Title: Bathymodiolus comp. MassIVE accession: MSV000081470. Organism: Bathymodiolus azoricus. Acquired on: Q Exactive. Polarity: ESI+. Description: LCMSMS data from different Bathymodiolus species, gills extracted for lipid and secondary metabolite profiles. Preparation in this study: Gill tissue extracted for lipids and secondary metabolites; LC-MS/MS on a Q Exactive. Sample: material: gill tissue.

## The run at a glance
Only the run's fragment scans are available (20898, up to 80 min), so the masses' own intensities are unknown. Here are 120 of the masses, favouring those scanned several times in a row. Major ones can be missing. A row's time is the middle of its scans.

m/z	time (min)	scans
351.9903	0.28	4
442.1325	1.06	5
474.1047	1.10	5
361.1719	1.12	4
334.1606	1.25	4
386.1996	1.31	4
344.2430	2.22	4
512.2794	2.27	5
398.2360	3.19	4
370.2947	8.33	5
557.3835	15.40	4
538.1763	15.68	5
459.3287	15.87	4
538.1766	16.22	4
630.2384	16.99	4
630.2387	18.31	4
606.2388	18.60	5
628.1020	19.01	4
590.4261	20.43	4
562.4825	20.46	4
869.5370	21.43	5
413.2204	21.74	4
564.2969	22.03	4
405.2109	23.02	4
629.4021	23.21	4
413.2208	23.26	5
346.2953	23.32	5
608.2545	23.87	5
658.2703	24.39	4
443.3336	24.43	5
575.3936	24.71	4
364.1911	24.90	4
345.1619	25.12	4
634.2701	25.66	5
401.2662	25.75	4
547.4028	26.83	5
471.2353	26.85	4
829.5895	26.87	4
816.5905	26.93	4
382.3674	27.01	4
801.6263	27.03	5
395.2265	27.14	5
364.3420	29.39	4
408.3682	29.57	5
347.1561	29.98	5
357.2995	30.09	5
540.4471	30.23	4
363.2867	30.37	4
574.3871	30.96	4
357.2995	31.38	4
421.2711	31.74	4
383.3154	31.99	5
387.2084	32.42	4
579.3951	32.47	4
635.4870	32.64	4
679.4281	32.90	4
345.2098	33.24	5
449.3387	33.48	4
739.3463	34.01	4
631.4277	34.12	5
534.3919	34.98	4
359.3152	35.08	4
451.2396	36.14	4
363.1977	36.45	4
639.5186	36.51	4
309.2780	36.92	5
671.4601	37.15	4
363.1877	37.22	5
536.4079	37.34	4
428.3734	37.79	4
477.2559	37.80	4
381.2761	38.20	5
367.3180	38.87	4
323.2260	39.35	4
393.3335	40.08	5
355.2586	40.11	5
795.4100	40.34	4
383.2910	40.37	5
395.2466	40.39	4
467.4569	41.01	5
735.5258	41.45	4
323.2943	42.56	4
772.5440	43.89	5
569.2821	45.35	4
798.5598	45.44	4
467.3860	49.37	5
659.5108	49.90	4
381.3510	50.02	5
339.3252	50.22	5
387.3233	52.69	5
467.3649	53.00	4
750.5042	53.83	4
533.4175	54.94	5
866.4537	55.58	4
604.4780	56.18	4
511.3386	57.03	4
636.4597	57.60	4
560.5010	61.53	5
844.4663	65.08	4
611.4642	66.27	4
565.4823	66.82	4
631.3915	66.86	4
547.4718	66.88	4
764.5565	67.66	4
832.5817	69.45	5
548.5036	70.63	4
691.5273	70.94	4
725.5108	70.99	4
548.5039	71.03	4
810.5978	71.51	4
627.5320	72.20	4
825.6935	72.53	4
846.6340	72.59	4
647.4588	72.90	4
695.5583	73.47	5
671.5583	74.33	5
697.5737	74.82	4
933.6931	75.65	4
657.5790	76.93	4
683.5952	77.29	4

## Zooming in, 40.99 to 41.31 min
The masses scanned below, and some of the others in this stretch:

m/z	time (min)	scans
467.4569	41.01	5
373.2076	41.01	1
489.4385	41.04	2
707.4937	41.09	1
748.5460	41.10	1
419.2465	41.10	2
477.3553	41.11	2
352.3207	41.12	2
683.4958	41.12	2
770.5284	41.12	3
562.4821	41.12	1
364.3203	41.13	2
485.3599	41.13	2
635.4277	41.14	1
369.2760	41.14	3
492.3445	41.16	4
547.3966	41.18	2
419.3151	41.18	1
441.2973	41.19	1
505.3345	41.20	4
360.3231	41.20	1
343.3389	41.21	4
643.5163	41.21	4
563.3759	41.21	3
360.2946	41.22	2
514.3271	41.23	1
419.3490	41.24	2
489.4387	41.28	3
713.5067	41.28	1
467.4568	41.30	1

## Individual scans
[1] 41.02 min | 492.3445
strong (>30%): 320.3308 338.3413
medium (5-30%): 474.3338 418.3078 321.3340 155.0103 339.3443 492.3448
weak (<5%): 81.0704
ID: Probably LPE O-20:2, C25H50NO6P, as [M+H]+.
Peak formulas, by exact mass:
- 492.3448 C25H51NO6P+ (precursor)
- 474.3338 C25H49NO5P+ (H2O lost)
- 418.3078 C22H45NO4P+ (C3H6O2 lost)
- 338.3413 C22H44NO+
- 320.3308 C22H42N+
- 155.0103 C3H8O5P+
- 81.0704 C6H9+

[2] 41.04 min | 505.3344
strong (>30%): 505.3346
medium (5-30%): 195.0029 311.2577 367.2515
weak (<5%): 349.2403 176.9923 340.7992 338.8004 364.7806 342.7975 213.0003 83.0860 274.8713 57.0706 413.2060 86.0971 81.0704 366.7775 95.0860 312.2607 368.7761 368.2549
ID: Ion formula C24H50NaO9+; adduct and structure open. Another ion of the same compound would help confirm this.

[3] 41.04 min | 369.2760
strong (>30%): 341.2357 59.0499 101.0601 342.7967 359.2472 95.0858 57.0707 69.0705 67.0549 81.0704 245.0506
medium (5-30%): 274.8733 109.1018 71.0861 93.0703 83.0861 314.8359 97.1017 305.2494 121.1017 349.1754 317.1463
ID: By mass alone: 121.1017 C9H13+, 109.1018 C8H13+, 101.0601 C5H9O2+, 97.1017 C7H13+, 95.0858 C7H11+, 93.0703 C7H9+, 83.0861 C6H11+, 81.0704 C6H9+, 71.0861 C5H11+, 69.0705 C5H9+, 67.0549 C5H7+, 59.0499 C3H7O+, 57.0707 C4H9+.

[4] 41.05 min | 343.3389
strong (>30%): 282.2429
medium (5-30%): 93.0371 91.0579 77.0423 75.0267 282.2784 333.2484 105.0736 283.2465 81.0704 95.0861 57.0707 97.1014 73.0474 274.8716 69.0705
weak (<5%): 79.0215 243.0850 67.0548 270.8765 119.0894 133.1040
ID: By mass alone: 97.1014 C7H13+, 95.0861 C7H11+, 81.0704 C6H9+, 69.0705 C5H9+, 57.0707 C4H9+.

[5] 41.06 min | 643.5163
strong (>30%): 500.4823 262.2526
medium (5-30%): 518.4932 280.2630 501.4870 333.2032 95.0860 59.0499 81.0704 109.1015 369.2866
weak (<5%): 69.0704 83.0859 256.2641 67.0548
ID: Tentatively CCCCCCCCCC=CCCC=CC(O)C(COP(=O)(O)CCN)NC(=O)CCCCCCCCCCCCCCC or a related isomer (C36H71N2O5P, [M+H]+).
Peak formulas, by exact mass:
- 518.4932 C34H64NO2+
- 500.4823 C34H62NO+
- 262.2526 C18H32N+
- 256.2641 C16H34NO+
- 109.1015 C8H13+
- 95.0860 C7H11+
- 83.0859 C6H11+
- 81.0704 C6H9+
- 69.0704 C5H9+
- 67.0548 C5H7+
- 59.0499 C3H7O+
Possible structures for C36H71N2O5P [M+H]+ (probability):
- CCCCCCCCCC=CCCC=CC(O)C(COP(=O)(O)CCN)NC(=O)CCCCCCCCCCCCCCC (38%)
- not listed (62%)

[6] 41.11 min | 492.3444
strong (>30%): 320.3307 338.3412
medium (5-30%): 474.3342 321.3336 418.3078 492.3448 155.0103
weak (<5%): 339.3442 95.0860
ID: Probably LPE O-20:2, C25H50NO6P, as [M+H]+.
Peak formulas, by exact mass:
- 492.3448 C25H51NO6P+ (precursor)
- 474.3342 C25H49NO5P+ (H2O lost)
- 418.3078 C22H45NO4P+ (C3H6O2 lost)
- 338.3412 C22H44NO+
- 320.3307 C22H42N+
- 155.0103 C3H8O5P+
- 95.0860 C7H11+

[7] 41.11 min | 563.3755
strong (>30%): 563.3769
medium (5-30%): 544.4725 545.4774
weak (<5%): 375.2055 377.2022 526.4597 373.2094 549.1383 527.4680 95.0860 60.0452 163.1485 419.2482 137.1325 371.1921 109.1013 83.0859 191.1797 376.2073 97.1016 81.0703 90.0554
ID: Ion formula C27H56NaO10+; adduct and structure open. Another ion of the same compound would help confirm this.

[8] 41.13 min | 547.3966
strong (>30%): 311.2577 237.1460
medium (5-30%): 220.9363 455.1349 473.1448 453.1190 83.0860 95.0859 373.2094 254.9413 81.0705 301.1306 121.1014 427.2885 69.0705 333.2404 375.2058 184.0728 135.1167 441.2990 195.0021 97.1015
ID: By mass alone: 135.1167 C10H15+, 121.1014 C9H13+, 97.1015 C7H13+, 95.0859 C7H11+, 83.0860 C6H11+, 81.0705 C6H9+, 69.0705 C5H9+.

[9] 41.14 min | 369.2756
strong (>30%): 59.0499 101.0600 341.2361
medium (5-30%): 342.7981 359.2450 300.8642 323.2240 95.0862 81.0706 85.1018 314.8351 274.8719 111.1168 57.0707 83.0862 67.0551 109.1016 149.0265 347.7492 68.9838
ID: By mass alone: 111.1168 C8H15+, 109.1016 C8H13+, 101.0600 C5H9O2+, 95.0862 C7H11+, 85.1018 C6H13+, 83.0862 C6H11+, 81.0706 C6H9+, 67.0551 C5H7+, 59.0499 C3H7O+, 57.0707 C4H9+.

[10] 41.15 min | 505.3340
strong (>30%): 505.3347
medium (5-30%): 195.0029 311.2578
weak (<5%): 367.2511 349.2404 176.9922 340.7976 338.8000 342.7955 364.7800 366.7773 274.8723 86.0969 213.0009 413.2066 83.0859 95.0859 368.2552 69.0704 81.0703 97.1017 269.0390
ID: Ion formula C24H50NaO9+; adduct and structure open. Another ion of the same compound would help confirm this.

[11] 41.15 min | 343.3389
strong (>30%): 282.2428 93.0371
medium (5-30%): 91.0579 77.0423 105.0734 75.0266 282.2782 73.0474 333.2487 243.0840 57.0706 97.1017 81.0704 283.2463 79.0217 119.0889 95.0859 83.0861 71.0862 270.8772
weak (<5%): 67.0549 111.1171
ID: By mass alone: 97.1017 C7H13+, 95.0859 C7H11+, 83.0861 C6H11+, 81.0704 C6H9+, 71.0862 C5H11+, 57.0706 C4H9+.

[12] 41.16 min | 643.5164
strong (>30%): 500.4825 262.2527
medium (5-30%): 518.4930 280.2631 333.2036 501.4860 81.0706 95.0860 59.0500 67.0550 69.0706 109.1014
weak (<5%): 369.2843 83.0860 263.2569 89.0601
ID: Tentatively CCCCCCCCCC=CCCC=CC(O)C(COP(=O)(O)CCN)NC(=O)CCCCCCCCCCCCCCC or a related isomer (C36H71N2O5P, [M+H]+). Class: Sphingolipids.
Peak formulas, by exact mass:
- 518.4930 C34H64NO2+
- 500.4825 C34H62NO+
- 280.2631 C18H34NO+
- 262.2527 C18H32N+
- 109.1014 C8H13+
- 95.0860 C7H11+
- 83.0860 C6H11+
- 81.0706 C6H9+
- 69.0706 C5H9+
- 67.0550 C5H7+
- 59.0500 C3H7O+
Possible structures for C36H71N2O5P [M+H]+ (probability):
- CCCCCCCCCC=CCCC=CC(O)C(COP(=O)(O)CCN)NC(=O)CCCCCCCCCCCCCCC (38%)
- not listed (62%)

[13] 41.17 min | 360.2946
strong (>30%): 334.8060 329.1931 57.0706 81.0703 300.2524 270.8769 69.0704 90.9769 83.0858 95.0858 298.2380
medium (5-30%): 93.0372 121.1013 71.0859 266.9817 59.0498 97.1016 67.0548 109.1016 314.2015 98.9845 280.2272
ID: By mass alone: 121.1013 C9H13+, 109.1016 C8H13+, 97.1016 C7H13+, 95.0858 C7H11+, 83.0858 C6H11+, 81.0703 C6H9+, 71.0859 C5H11+, 69.0704 C5H9+, 67.0548 C5H7+, 59.0498 C3H7O+, 57.0706 C4H9+.

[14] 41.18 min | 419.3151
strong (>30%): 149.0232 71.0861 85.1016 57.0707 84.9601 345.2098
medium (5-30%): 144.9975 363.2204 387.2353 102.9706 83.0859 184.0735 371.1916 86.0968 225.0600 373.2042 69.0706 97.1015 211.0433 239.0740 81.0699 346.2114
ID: [M+H]+ of C26H42O4; best candidate, uncertain: Maxacalcitol, C=C1C(=CC=C2CCCC3(C)C2CCC3C(C)OCCC(C)(C)O)CC(O)CC1O.
Peak formulas, by exact mass:
- 149.0232 C8H5O3+
- 97.1015 C7H13+
- 85.1016 C6H13+
- 83.0859 C6H11+
- 81.0699 C6H9+
- 71.0861 C5H11+
- 69.0706 C5H9+
- 57.0707 C4H9+
Possible structures for C26H42O4 [M+H]+ (probability):
- Maxacalcitol, C=C1C(=CC=C2CCCC3(C)C2CCC3C(C)OCCC(C)(C)O)CC(O)CC1O (53%)
- Diisononyl phthalate, CC(C)CCCCCCOC(=O)c1ccccc1C(=O)OCCCCCCC(C)C (12%)
- Octyl decyl phthalate, CCCCCCCCCCOC(=O)c1ccccc1C(=O)OCCCCCCCC (6%)
- not listed (29%)

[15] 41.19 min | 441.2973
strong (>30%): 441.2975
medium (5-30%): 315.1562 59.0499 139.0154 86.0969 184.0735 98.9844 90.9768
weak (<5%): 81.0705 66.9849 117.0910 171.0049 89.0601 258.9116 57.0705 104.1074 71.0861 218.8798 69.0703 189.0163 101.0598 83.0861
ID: By mass alone: 117.0910 C6H13O2+, 104.1074 C5H14NO+, 101.0598 C5H9O2+, 89.0601 C4H9O2+, 86.0969 C5H12N+, 83.0861 C6H11+, 81.0705 C6H9+, 71.0861 C5H11+, 69.0703 C5H9+, 59.0499 C3H7O+, 57.0705 C4H9+.

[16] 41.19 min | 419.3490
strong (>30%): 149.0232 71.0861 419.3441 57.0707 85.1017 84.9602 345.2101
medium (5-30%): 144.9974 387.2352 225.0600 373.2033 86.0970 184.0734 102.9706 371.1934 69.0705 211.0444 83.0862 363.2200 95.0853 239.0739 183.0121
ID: By mass alone: 95.0853 C7H11+, 86.0970 C5H12N+, 85.1017 C6H13+, 83.0862 C6H11+, 71.0861 C5H11+, 69.0705 C5H9+, 57.0707 C4H9+.

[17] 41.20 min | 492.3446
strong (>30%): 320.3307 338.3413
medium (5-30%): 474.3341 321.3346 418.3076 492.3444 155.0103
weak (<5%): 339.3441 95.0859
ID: Probably LPE O-20:2, C25H50NO6P, as [M+H]+.
Peak formulas, by exact mass:
- 492.3444 C25H51NO6P+ (precursor)
- 474.3341 C25H49NO5P+ (H2O lost)
- 418.3076 C22H45NO4P+ (C3H6O2 lost)
- 338.3413 C22H44NO+
- 320.3307 C22H42N+
- 155.0103 C3H8O5P+
- 95.0859 C7H11+

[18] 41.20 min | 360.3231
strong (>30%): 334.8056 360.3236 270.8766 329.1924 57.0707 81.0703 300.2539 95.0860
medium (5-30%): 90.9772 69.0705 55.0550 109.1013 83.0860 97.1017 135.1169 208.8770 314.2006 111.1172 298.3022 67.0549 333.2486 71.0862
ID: Ion formula C22H43NNaO+; adduct and structure open. Another ion of the same compound would help confirm this.

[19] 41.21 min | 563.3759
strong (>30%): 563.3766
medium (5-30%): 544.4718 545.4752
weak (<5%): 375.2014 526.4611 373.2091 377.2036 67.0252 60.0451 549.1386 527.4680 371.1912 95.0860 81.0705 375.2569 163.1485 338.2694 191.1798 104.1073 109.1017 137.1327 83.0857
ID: Ion formula C27H56NaO10+; adduct and structure open. Another ion of the same compound would help confirm this.

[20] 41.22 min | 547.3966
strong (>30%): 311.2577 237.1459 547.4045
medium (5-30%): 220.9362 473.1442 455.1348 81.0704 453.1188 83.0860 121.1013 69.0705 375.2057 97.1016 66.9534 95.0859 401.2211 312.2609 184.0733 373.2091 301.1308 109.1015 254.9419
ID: By mass alone: 121.1013 C9H13+, 109.1015 C8H13+, 97.1016 C7H13+, 95.0859 C7H11+, 83.0860 C6H11+, 81.0704 C6H9+, 69.0705 C5H9+.

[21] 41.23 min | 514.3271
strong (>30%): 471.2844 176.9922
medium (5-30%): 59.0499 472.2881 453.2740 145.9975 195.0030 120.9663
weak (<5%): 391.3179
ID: Probably LPE O-20:2, C25H50NO6P, as [M+Na]+.
Peak formulas, by exact mass:
- 471.2844 C23H45NaO6P+ (C2H5N lost)
- 453.2740 C23H43NaO5P+ (C2H7NO lost)
- 391.3179 C23H44NaO3+
- 195.0030 C3H9NaO6P+
- 176.9922 C3H7NaO5P+
- 145.9975 C2H6NNaO3P+
- 59.0499 C3H7O+

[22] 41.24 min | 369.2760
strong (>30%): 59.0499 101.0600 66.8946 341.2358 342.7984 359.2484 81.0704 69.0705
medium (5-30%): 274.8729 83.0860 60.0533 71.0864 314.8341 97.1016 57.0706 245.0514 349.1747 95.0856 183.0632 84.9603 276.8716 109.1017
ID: By mass alone: 109.1017 C8H13+, 101.0600 C5H9O2+, 97.1016 C7H13+, 95.0856 C7H11+, 83.0860 C6H11+, 81.0704 C6H9+, 69.0705 C5H9+, 59.0499 C3H7O+, 57.0706 C4H9+.

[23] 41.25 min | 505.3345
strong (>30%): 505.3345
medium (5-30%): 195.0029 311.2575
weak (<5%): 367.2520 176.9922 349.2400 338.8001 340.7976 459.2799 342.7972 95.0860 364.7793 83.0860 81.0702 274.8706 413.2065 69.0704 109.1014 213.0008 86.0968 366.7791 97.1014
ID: Ion formula C24H50NaO9+; adduct and structure open. Another ion of the same compound would help confirm this.

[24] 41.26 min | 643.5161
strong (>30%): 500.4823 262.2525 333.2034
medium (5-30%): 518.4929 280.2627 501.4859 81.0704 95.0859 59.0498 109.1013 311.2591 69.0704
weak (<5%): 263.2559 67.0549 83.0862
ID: Tentatively CCCCCCCCCC=CCCC=CC(O)C(COP(=O)(O)CCN)NC(=O)CCCCCCCCCCCCCCC or a related isomer (C36H71N2O5P, [M+H]+).
Peak formulas, by exact mass:
- 518.4929 C34H64NO2+
- 500.4823 C34H62NO+
- 262.2525 C18H32N+
- 109.1013 C8H13+
- 95.0859 C7H11+
- 83.0862 C6H11+
- 81.0704 C6H9+
- 69.0704 C5H9+
- 67.0549 C5H7+
- 59.0498 C3H7O+
Possible structures for C36H71N2O5P [M+H]+ (probability):
- CCCCCCCCCC=CCCC=CC(O)C(COP(=O)(O)CCN)NC(=O)CCCCCCCCCCCCCCC (37%)
- not listed (63%)

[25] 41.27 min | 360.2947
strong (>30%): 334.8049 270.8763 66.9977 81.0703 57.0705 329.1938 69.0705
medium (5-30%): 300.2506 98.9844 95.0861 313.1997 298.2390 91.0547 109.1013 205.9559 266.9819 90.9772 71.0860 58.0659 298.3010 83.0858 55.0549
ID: By mass alone: 109.1013 C8H13+, 95.0861 C7H11+, 91.0547 C7H7+, 83.0858 C6H11+, 81.0703 C6H9+, 71.0860 C5H11+, 69.0705 C5H9+, 58.0659 C3H8N+, 57.0705 C4H9+, 55.0549 C4H7+.

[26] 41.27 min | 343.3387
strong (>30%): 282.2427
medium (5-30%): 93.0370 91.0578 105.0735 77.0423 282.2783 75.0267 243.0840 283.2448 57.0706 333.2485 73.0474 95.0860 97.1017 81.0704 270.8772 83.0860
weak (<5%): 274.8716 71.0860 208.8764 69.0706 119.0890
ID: By mass alone: 97.1017 C7H13+, 95.0860 C7H11+, 83.0860 C6H11+, 81.0704 C6H9+, 57.0706 C4H9+.

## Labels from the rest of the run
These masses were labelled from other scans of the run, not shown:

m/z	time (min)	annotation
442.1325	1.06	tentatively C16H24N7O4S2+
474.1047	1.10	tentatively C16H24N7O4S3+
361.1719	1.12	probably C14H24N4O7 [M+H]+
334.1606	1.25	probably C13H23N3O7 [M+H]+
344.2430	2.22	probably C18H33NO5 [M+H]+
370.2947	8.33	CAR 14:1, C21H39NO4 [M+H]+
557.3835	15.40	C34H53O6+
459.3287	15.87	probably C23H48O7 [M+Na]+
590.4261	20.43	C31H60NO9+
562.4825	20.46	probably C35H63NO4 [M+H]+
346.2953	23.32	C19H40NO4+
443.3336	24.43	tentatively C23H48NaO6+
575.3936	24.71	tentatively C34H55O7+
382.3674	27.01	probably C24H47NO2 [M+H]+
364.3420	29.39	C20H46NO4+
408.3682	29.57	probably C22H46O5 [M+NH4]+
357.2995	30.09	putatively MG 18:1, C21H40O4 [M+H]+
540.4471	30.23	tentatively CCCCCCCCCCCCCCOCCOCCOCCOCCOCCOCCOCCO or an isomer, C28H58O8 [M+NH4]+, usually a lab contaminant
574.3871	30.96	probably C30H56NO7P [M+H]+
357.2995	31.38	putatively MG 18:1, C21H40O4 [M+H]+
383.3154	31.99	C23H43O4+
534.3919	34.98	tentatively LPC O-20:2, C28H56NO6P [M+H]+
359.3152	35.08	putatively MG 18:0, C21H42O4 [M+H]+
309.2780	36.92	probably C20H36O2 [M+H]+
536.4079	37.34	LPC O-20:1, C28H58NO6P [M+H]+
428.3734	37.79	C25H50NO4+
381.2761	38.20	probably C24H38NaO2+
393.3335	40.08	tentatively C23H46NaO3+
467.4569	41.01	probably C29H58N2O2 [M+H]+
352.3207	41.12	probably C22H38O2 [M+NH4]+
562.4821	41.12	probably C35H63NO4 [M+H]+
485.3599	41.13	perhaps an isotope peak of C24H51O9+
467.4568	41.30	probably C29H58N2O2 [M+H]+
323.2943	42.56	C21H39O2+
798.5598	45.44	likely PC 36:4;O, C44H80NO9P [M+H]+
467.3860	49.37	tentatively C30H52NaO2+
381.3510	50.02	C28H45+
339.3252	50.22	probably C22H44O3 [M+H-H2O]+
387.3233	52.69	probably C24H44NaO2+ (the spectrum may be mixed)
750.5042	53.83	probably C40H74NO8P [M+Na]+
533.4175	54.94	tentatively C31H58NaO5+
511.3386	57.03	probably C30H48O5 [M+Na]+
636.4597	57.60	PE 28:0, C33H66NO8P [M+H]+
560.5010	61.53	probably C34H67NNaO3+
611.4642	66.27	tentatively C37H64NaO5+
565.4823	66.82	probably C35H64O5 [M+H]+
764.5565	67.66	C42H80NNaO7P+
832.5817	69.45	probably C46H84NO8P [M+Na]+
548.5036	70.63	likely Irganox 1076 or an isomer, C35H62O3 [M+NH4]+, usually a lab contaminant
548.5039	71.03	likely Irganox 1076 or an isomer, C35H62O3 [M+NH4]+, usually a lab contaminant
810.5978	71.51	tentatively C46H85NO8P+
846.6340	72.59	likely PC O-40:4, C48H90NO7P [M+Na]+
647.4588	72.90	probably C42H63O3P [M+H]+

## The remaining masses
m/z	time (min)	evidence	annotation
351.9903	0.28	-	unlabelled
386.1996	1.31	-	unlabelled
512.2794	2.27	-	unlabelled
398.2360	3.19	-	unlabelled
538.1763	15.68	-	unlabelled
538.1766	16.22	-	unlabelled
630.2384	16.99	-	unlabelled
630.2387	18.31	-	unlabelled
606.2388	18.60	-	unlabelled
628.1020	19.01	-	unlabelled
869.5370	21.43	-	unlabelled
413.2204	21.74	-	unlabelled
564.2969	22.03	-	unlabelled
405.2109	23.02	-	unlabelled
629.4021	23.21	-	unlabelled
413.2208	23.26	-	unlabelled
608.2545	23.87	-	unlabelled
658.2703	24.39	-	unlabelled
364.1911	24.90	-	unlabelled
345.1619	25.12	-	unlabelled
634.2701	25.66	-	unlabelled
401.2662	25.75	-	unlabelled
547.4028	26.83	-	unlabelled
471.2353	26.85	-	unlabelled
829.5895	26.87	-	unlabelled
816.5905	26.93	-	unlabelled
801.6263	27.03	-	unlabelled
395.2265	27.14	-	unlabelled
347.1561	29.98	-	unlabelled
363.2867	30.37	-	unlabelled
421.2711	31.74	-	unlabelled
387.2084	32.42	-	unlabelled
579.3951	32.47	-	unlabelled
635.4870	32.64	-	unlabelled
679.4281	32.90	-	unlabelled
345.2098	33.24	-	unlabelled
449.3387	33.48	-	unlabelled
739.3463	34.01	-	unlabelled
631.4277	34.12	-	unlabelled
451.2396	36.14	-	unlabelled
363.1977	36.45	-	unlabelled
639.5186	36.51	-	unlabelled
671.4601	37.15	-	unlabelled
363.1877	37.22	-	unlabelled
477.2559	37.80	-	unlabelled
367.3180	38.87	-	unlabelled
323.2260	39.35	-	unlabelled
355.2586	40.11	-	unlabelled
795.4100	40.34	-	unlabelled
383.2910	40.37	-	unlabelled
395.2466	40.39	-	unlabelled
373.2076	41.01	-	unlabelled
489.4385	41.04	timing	probably [M+Na]+ of the molecule that gives 467.4569 (C29H58N2O2)
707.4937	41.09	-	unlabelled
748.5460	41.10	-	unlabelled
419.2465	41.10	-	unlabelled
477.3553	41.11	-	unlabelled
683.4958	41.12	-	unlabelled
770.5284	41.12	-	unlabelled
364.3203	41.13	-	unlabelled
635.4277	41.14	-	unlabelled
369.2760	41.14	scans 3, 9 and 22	unlabelled
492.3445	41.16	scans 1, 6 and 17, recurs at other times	likely LPE O-20:2, C25H50NO6P [M+H]+ (perhaps background, or a peak's tail)
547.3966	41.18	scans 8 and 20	unlabelled
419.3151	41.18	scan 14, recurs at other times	tentatively Maxacalcitol, C26H42O4 [M+H]+ (perhaps background, or a peak's tail)
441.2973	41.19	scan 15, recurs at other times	unlabelled (perhaps background, or a peak's tail)
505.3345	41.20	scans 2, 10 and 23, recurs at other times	probably C24H50NaO9+ (perhaps background, or a peak's tail)
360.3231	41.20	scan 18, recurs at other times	probably C22H43NNaO+ (perhaps background, or a peak's tail)
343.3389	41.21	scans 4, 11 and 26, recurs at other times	unlabelled (perhaps background, or a peak's tail)
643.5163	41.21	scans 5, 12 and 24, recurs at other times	tentatively CCCCCCCCCC=CCCC=CC(O)C(COP(=O)(O)CCN)NC(=O)CCCCCCCCCCCCCCC or an isomer, C36H71N2O5P [M+H]+ (perhaps background, or a peak's tail)
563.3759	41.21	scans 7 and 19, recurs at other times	probably C27H56NaO10+ (perhaps background, or a peak's tail)
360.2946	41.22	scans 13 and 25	unlabelled
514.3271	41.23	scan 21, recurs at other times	likely LPE O-20:2, C25H50NO6P [M+Na]+ (perhaps background, or a peak's tail)
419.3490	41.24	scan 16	unlabelled
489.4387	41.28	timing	probably [M+Na]+ of the molecule that gives 467.4568 (C29H58N2O2)
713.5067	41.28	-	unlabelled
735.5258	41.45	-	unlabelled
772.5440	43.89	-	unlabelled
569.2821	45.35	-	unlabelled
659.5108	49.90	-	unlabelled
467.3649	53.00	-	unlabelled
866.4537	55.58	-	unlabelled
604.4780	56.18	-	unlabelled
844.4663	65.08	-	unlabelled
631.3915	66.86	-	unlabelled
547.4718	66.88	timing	probably [M+H-H2O]+ of the molecule that gives 565.4823 (C35H64O5)
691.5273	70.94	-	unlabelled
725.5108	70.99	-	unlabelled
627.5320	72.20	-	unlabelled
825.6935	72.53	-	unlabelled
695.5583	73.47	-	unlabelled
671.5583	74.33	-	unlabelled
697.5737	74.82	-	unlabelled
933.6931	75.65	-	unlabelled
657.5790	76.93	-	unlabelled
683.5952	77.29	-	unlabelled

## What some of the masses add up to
- At 41.01 min, 2 masses probably come from one molecule, C29H58N2O2: 467.4569 [M+H]+ and 489.4385 [M+Na]+.
- At 41.30 min, 2 masses probably come from one molecule, C29H58N2O2: 467.4568 [M+H]+ and 489.4387 [M+Na]+.
- At 66.82 min, 2 masses probably come from one molecule, C35H64O5: 565.4823 [M+H]+ and 547.4718 [M+H-H2O]+.